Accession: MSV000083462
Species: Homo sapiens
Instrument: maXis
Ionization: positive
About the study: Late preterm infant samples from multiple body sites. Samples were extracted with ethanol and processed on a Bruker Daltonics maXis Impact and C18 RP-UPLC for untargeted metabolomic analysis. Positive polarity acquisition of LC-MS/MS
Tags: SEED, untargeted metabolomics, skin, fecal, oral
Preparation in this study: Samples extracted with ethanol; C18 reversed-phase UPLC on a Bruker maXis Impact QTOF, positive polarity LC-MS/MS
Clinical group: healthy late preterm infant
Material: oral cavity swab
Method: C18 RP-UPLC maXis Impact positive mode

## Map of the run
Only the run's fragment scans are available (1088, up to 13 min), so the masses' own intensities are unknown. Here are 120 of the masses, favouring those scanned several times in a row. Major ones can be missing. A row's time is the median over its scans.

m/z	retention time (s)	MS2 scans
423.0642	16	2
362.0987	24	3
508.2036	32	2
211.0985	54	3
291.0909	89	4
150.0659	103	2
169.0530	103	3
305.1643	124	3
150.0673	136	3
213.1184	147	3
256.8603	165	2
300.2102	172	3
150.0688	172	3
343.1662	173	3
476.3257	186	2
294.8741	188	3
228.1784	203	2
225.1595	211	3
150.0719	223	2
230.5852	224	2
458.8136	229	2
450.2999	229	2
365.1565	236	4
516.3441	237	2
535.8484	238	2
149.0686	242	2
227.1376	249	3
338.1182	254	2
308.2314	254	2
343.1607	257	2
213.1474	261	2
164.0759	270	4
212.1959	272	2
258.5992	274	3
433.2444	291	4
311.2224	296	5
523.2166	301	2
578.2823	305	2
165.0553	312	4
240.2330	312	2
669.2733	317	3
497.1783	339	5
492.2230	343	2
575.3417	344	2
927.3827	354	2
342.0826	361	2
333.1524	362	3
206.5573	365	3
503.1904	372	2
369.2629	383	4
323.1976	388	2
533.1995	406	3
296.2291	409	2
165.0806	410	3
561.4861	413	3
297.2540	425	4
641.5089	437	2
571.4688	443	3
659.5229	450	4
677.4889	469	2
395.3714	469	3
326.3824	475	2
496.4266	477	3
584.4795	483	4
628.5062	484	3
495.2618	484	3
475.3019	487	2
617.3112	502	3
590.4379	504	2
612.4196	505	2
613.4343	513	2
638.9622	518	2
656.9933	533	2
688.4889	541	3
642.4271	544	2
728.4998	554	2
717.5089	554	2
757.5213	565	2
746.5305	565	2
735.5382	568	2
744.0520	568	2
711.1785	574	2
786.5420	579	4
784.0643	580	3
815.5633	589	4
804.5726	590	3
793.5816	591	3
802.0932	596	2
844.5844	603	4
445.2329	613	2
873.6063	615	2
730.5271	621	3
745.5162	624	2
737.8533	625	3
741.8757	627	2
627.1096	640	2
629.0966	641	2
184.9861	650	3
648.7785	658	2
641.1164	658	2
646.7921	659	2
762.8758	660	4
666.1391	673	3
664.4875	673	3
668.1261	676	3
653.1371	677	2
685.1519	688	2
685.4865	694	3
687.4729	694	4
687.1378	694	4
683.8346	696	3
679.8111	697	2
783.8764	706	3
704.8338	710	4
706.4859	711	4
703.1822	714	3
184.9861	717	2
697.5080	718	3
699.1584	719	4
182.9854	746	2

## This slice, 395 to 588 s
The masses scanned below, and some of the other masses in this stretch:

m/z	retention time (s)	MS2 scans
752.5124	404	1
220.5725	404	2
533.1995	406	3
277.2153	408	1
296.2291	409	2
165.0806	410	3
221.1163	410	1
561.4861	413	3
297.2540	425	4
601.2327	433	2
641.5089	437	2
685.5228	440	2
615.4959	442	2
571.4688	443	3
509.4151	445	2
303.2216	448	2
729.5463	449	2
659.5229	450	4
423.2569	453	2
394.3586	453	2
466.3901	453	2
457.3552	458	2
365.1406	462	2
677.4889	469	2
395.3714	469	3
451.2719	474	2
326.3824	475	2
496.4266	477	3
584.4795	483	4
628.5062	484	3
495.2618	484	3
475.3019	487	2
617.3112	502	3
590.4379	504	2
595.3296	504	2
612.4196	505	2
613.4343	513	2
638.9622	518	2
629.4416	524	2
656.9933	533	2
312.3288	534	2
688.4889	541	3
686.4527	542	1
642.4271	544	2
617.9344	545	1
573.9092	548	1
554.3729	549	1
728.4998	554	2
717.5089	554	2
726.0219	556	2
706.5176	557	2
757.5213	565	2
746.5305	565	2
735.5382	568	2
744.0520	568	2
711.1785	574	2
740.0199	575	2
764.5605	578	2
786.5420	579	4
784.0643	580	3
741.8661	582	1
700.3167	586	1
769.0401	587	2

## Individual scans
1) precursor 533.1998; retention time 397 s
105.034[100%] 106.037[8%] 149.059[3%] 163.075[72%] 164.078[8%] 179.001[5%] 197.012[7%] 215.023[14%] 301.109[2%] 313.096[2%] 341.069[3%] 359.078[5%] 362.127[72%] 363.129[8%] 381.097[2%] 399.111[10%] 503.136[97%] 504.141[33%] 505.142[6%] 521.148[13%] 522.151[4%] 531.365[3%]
Best ion formula, uncertain: C26H26FN8O4+. The call may need more than this one scan. Confidence 0.69.
Chance of each structure for C26H25FN8O4 [M+H]+: C#CCN(Cc1cc2c(=O)[nH]c(C)nc2cc1C)c1ccc(C(=O)NC(CCc2nn[nH]n2)C(=O)O)c(F)c1 (0.50); none of these (0.50)

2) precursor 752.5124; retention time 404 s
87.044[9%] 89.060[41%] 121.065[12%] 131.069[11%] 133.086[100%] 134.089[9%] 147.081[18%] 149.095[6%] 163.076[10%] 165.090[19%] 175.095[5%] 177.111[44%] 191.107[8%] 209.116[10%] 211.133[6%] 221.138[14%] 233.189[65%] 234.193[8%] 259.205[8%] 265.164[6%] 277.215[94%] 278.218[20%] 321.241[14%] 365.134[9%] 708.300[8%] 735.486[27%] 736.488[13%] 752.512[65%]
C38H74NO13+; most likely C38H70O13 as [M+NH4]+. No structure assigned. Confidence 0.99.
Peaks: 87.044: C4H7O2+; 89.060: C4H9O2+; 121.065: C8H9O+; 131.069: C6H11O3+; 133.086: C6H13O3+; 147.081: C10H11O+; 149.095: C10H13O+; 163.076: C10H11O2+; 165.090: C10H13O2+; 177.111: C8H17O4+; 191.107: C12H15O2+; 209.116: C12H17O3+; 211.133: C12H19O3+; 221.138: C10H21O5+; 233.189: C16H25O+; 259.205: C18H27O+; 265.164: C12H25O6+; 277.215: C18H29O2+; 321.241: C20H33O3+; 735.486: C38H71O13+ loss of NH3; 752.512: C38H74NO13+ (precursor)
Chance of each structure for C38H70O13 [M+NH4]+: CC(C)(C)CC(C)(C)c1ccc(OCCOCCOCCOCCOCCOCCOCCOCCOCCOCCOCCOCCO)cc1 (0.48); CCCCCCCCc1ccc(OCCOCCOCCOCCOCCOCCOCCOCCOCCOCCOCCOCCO)cc1 (0.12); none of these (0.40)

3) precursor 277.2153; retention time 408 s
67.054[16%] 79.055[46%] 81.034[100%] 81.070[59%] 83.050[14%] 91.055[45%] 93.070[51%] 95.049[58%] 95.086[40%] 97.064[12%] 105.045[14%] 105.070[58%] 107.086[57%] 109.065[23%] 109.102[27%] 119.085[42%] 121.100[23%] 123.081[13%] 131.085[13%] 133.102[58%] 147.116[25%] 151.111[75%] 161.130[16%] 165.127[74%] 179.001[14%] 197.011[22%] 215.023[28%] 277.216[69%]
Composition C18H29O2+; not identified further. Confidence 1.00.
Peaks: 67.054: C5H7+; 79.055: C6H7+; 81.034: C5H5O+; 81.070: C6H9+; 83.050: C5H7O+; 91.055: C7H7+; 93.070: C7H9+; 95.049: C6H7O+; 95.086: C7H11+; 97.064: C6H9O+; 105.070: C8H9+; 107.086: C8H11+; 109.065: C7H9O+; 109.102: C8H13+; 119.085: C9H11+; 121.100: C9H13+; 123.081: C8H11O+; 131.085: C10H11+; 133.102: C10H13+; 147.116: C11H15+; 151.111: C10H15O+; 165.127: C11H17O+; 277.216: C18H29O2+ (precursor)

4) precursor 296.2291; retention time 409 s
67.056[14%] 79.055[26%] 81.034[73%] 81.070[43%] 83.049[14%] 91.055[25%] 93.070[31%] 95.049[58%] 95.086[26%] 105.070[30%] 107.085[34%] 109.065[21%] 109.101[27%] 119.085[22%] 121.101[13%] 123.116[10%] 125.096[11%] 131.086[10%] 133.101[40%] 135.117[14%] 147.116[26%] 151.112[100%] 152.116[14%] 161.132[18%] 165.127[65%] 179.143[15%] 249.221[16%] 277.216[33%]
A weak lead: FA 18:3;O, C18H30O3, [M+H]+. The selected precursor is its M+1 isotope peak. Confidence 0.65.

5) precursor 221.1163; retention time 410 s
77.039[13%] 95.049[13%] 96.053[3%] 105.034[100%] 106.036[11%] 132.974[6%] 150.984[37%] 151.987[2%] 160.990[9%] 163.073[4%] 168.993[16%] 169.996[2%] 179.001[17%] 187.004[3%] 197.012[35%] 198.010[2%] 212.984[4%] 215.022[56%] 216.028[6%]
C13H17O3+; most likely C13H16O3 as [M+H]+. No structure assigned. Some main peaks are unassigned, so the spectrum may be mixed.

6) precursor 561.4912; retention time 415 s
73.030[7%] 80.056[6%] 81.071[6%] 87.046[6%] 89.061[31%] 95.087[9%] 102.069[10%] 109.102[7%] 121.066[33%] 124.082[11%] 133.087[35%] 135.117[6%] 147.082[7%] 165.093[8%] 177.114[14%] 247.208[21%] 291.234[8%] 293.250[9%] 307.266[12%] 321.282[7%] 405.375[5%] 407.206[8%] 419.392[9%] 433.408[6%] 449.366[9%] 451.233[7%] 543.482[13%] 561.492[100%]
Composition C36H65O4+; not identified further. A better scan would help confirm this. Confidence 0.97.
Peaks: 73.030: C3H5O2+; 81.071: C6H9+; 87.046: C4H7O2+; 95.087: C7H11+; 109.102: C8H13+; 121.066: C8H9O+; 135.117: C10H15+; 147.082: C10H11O+; 165.093: C10H13O2+; 247.208: C17H27O+; 291.234: C19H31O2+; 293.250: C19H33O2+; 307.266: C20H35O2+; 321.282: C21H37O2+; 405.375: C27H49O2+; 419.392: C28H51O2+; 433.408: C29H53O2+; 449.366: C28H49O4+; 543.482: C36H63O3+ loss of H2O; 561.492: C36H65O4+ (precursor)

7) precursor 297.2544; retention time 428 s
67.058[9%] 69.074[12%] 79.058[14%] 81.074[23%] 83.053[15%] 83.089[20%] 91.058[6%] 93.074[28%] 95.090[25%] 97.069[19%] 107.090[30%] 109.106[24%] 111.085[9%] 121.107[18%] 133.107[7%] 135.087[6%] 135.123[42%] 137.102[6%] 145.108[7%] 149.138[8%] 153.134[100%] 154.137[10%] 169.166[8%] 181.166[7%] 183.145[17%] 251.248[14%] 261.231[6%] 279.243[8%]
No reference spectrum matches. No confident formula. Precursor loses CH2O2 to 251.248.

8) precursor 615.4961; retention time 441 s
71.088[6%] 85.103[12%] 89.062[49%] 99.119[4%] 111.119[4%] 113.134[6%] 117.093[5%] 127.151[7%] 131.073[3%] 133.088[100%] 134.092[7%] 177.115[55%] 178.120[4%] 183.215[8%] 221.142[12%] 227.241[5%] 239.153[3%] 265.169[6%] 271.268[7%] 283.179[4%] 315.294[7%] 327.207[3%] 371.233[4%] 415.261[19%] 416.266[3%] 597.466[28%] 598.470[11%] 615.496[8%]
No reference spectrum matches. Ranked ion formulas (unconfirmed): C34H67N2O7+ 0.28. Low-mass fragments fit 113.134 C8H17+, 89.062 C4H9O2+, 85.103 C6H13+. Possible markers: 89.062 (polyethylene glycol unit).

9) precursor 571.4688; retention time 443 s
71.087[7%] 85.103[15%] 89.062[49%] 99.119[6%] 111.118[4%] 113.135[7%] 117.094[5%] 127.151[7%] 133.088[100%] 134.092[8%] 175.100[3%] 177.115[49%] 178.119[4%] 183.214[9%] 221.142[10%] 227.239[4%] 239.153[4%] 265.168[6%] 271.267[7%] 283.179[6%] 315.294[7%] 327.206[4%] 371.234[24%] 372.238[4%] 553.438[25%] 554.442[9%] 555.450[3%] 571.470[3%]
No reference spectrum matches. No confident formula. Low-mass fragments fit 89.062 C4H9O2+, 85.103 C6H13+, 71.087 C5H11+. Possible markers: 89.062 (polyethylene glycol unit).

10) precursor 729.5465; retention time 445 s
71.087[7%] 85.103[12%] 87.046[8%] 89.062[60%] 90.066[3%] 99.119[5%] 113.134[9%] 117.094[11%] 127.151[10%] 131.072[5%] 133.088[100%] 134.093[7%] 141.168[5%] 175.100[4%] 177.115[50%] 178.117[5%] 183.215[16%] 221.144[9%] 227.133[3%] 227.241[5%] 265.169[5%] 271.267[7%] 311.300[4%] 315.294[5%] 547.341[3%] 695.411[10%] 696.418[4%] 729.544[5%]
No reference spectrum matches. No confident formula. Low-mass fragments fit 113.134 C8H17+, 89.062 C4H9O2+, 85.103 C6H13+, 71.087 C5H11+. Possible markers: 89.062 (polyethylene glycol unit).

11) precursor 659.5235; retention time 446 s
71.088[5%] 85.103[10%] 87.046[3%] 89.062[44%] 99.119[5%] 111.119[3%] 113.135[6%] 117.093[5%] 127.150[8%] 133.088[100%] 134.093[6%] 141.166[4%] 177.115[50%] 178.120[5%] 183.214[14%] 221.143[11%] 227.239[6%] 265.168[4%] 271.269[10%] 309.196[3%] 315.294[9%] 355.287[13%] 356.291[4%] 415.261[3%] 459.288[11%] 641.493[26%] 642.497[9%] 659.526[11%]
Best ion formula, uncertain: C39H72NaO6+. The call may need more than this one scan. Some main peaks are unassigned, so the spectrum may be mixed.

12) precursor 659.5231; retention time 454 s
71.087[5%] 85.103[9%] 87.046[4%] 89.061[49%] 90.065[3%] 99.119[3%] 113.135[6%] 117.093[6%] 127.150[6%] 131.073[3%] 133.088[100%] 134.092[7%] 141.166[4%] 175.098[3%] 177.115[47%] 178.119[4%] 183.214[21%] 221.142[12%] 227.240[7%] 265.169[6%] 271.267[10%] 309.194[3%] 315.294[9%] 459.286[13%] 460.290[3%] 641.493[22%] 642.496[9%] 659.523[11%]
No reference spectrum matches. No confident formula. Low-mass fragments fit 127.150 C9H19+, 89.061 C4H9O2+, 85.103 C6H13+. Possible markers: 89.061 (polyethylene glycol unit).

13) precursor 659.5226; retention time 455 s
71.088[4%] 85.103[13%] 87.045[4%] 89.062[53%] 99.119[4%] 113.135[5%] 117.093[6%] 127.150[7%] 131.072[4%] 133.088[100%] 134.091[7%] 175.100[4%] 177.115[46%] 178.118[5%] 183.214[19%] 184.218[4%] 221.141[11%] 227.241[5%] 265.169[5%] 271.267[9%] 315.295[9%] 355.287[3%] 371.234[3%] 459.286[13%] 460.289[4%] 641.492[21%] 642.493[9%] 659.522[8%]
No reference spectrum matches. No confident formula. Low-mass fragments fit 127.150 C9H19+, 89.062 C4H9O2+, 85.103 C6H13+. Possible markers: 89.062 (polyethylene glycol unit).

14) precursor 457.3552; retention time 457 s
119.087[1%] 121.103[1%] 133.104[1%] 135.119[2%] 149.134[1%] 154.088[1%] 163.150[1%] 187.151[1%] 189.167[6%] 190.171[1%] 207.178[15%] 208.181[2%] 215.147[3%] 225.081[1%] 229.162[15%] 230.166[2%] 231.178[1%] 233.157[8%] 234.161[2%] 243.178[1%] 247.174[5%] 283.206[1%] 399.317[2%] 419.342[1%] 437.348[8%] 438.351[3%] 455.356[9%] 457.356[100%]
Best ion formula, uncertain: C24H50NaO6+. Another ion of the same compound would help confirm this.

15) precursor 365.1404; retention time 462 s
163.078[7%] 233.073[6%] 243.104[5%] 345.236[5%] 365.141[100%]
Best ion formula, uncertain: C20H22NaO5+. A better scan would help confirm this.

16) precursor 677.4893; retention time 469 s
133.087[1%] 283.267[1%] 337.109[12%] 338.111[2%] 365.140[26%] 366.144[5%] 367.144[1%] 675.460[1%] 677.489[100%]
Best ion formula, uncertain: C34H70NaO11+. Another ion of the same compound would help confirm this.

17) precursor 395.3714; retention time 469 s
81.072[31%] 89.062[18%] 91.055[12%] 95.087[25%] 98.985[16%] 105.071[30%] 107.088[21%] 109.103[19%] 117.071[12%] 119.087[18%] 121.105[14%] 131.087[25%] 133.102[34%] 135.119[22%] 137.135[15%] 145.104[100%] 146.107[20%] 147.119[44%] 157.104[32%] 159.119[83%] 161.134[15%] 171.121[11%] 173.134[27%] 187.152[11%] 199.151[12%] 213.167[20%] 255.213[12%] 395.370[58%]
Best ion formula, uncertain: C29H47+. Confidence 0.89. Likely class: Steroids and steroid derivatives. A better scan would help confirm this.
Peaks: 91.055: C7H7+; 95.087: C7H11+; 105.071: C8H9+; 109.103: C8H13+; 117.071: C9H9+; 119.087: C9H11+; 131.087: C10H11+; 133.102: C10H13+; 135.119: C10H15+; 147.119: C11H15+; 159.119: C12H15+; 161.134: C12H17+; 173.134: C13H17+; 255.213: C19H27+; 395.370: C29H47+ (precursor)

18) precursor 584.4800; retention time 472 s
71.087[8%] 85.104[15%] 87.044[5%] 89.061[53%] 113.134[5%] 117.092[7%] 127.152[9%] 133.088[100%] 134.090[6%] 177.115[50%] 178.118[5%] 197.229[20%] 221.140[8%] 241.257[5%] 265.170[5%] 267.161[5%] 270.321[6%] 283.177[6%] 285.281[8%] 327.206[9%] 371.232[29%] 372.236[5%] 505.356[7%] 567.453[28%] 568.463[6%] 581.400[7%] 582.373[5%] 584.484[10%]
Best ion formula, uncertain: C30H66NO9+. A better scan would help confirm this. Confidence 0.63.
Peaks: 71.087: C5H11+; 87.044: C4H7O2+; 89.061: C4H9O2+; 113.134: C8H17+; 117.092: C6H13O2+; 221.140: C10H21O5+; 267.161: C15H23O4+; 283.177: C12H27O7+; 285.281: C18H37O2+; 327.206: C14H31O8+; 371.232: C16H35O9+; 567.453: C30H63O9+ loss of NH3

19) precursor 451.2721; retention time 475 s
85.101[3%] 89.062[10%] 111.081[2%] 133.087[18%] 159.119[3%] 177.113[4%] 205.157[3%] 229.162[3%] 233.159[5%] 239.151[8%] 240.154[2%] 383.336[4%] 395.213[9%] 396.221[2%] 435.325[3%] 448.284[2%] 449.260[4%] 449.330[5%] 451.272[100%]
Best ion formula, uncertain: C23H40NaO7+. Another ion of the same compound would help confirm this.

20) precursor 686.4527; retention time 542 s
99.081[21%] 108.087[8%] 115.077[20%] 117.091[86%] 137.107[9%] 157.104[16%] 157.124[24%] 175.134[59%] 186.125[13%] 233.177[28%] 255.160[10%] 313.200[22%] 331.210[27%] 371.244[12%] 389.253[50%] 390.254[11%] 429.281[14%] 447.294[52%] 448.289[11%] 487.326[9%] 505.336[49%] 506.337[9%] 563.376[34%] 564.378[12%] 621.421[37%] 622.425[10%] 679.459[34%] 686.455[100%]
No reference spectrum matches. Ranked ion formulas (unconfirmed): C36H64NO11+ 0.11.

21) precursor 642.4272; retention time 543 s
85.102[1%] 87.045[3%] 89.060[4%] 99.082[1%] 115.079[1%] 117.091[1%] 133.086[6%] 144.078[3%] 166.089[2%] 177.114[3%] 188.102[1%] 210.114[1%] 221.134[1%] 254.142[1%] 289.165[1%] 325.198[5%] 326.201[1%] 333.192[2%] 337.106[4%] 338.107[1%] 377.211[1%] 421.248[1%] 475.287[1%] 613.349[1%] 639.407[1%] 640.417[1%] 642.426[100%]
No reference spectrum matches. No confident formula. Low-mass fragments fit 99.082 C6H11O+, 89.060 C4H9O2+, 87.045 C4H7O2+, 85.102 C6H13+. Possible markers: 89.060 (polyethylene glycol unit).

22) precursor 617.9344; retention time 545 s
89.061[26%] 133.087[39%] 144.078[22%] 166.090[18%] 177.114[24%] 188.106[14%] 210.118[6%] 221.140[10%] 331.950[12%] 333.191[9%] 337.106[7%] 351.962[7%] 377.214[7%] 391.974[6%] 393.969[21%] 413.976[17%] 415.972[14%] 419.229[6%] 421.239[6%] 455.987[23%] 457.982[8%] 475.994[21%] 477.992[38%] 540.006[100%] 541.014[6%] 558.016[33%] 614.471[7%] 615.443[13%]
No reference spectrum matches. No confident formula. Low-mass fragments fit 89.061 C4H9O2+. Possible markers: 89.061 (polyethylene glycol unit).

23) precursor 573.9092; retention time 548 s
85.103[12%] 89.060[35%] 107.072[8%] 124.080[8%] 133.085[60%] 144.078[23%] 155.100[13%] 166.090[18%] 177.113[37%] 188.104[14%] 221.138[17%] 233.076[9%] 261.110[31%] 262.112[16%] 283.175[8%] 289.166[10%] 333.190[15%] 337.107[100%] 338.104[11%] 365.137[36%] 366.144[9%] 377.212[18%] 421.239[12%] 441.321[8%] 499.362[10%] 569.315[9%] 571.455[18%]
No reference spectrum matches. No confident formula. Low-mass fragments fit 89.060 C4H9O2+, 85.103 C6H13+. Possible markers: 89.060 (polyethylene glycol unit).

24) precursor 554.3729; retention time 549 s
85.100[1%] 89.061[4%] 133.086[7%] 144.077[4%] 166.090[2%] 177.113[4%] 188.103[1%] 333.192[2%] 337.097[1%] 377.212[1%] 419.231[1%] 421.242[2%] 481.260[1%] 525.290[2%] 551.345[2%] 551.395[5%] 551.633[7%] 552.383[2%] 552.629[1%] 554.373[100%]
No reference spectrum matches. No confident formula. Low-mass fragments fit 89.061 C4H9O2+, 85.100 C6H13+. Possible markers: 89.061 (polyethylene glycol unit).

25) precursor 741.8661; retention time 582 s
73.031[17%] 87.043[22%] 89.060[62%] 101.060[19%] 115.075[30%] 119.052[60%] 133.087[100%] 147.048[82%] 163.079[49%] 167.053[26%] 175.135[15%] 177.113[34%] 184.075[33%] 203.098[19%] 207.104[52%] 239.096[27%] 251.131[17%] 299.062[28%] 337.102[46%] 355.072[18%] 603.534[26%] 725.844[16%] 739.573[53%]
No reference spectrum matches. No confident formula. Low-mass fragments fit 89.060 C4H9O2+, 87.043 C4H7O2+. Possible markers: 89.060 (polyethylene glycol unit).

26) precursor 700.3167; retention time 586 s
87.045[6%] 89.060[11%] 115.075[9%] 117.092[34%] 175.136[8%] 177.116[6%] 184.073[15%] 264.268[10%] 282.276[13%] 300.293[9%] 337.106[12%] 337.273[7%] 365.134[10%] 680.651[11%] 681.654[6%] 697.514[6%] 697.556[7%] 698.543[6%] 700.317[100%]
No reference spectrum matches. No confident formula. Low-mass fragments fit 89.060 C4H9O2+, 87.045 C4H7O2+. Possible markers: 89.060 (polyethylene glycol unit).

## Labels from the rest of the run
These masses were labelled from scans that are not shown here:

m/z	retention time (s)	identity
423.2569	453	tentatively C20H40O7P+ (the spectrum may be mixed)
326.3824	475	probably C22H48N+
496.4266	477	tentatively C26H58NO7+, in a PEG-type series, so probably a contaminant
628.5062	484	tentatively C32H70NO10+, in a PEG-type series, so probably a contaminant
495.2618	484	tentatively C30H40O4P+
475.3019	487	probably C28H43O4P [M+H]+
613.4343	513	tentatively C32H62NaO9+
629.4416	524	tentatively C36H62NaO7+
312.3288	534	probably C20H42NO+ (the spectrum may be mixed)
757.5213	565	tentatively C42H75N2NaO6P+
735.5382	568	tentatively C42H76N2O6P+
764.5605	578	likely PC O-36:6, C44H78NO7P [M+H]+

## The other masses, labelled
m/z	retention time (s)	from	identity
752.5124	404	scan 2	probably C38H70O13 [M+NH4]+
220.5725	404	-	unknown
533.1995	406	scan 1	tentatively C26H26FN8O4+
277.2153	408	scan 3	C18H29O2+
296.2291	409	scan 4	perhaps an isotope peak of C18H31O3+
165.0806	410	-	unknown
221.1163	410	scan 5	probably C13H16O3 [M+H]+ (the spectrum may be mixed)
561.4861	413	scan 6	probably C36H65O4+
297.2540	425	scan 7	unknown
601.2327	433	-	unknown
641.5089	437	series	likely a PEG-type polymer or detergent, one of a series with steps of C2H4O
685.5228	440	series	likely a PEG-type polymer or detergent, one of a series with steps of C2H4O
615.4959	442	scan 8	unknown
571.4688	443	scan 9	unknown
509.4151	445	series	likely a PEG-type polymer or detergent, one of a series with steps of C2H4O
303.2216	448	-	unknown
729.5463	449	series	likely a PEG-type polymer or detergent, one of a series with steps of C2H4O
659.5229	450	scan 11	tentatively C39H72NaO6+ (the spectrum may be mixed)
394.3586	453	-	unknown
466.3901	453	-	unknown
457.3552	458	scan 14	tentatively C24H50NaO6+
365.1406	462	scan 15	tentatively C20H22NaO5+
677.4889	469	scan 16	tentatively C34H70NaO11+
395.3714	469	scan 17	tentatively C29H47+
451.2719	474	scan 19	tentatively C23H40NaO7+
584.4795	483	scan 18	tentatively C30H66NO9+, in a PEG-type series, so probably a contaminant
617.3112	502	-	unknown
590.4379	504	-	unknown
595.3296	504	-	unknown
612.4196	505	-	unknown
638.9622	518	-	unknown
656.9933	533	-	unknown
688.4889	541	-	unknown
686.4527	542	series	likely a PEG-type polymer or detergent, one of a series with steps of C2H4O
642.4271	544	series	likely a PEG-type polymer or detergent, one of a series with steps of C2H4O
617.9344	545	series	likely a PEG-type polymer or detergent, one of a series with steps of C2H4O
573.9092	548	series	likely a PEG-type polymer or detergent, one of a series with steps of C2H4O
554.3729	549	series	likely a PEG-type polymer or detergent, one of a series with steps of C2H4O
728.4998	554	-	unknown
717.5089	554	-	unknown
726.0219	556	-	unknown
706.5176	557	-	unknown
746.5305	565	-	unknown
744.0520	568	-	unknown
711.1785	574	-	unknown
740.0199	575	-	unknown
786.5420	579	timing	probably [M+Na]+ of the molecule that gives 764.5605 (likely PC O-36:6)
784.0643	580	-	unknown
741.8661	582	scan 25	unknown
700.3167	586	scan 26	unknown
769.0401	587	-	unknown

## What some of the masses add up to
- At 578 s, 2 masses probably come from one molecule, likely PC O-36:6 (C44H78NO7P): 764.5605 [M+H]+ and 786.5420 [M+Na]+.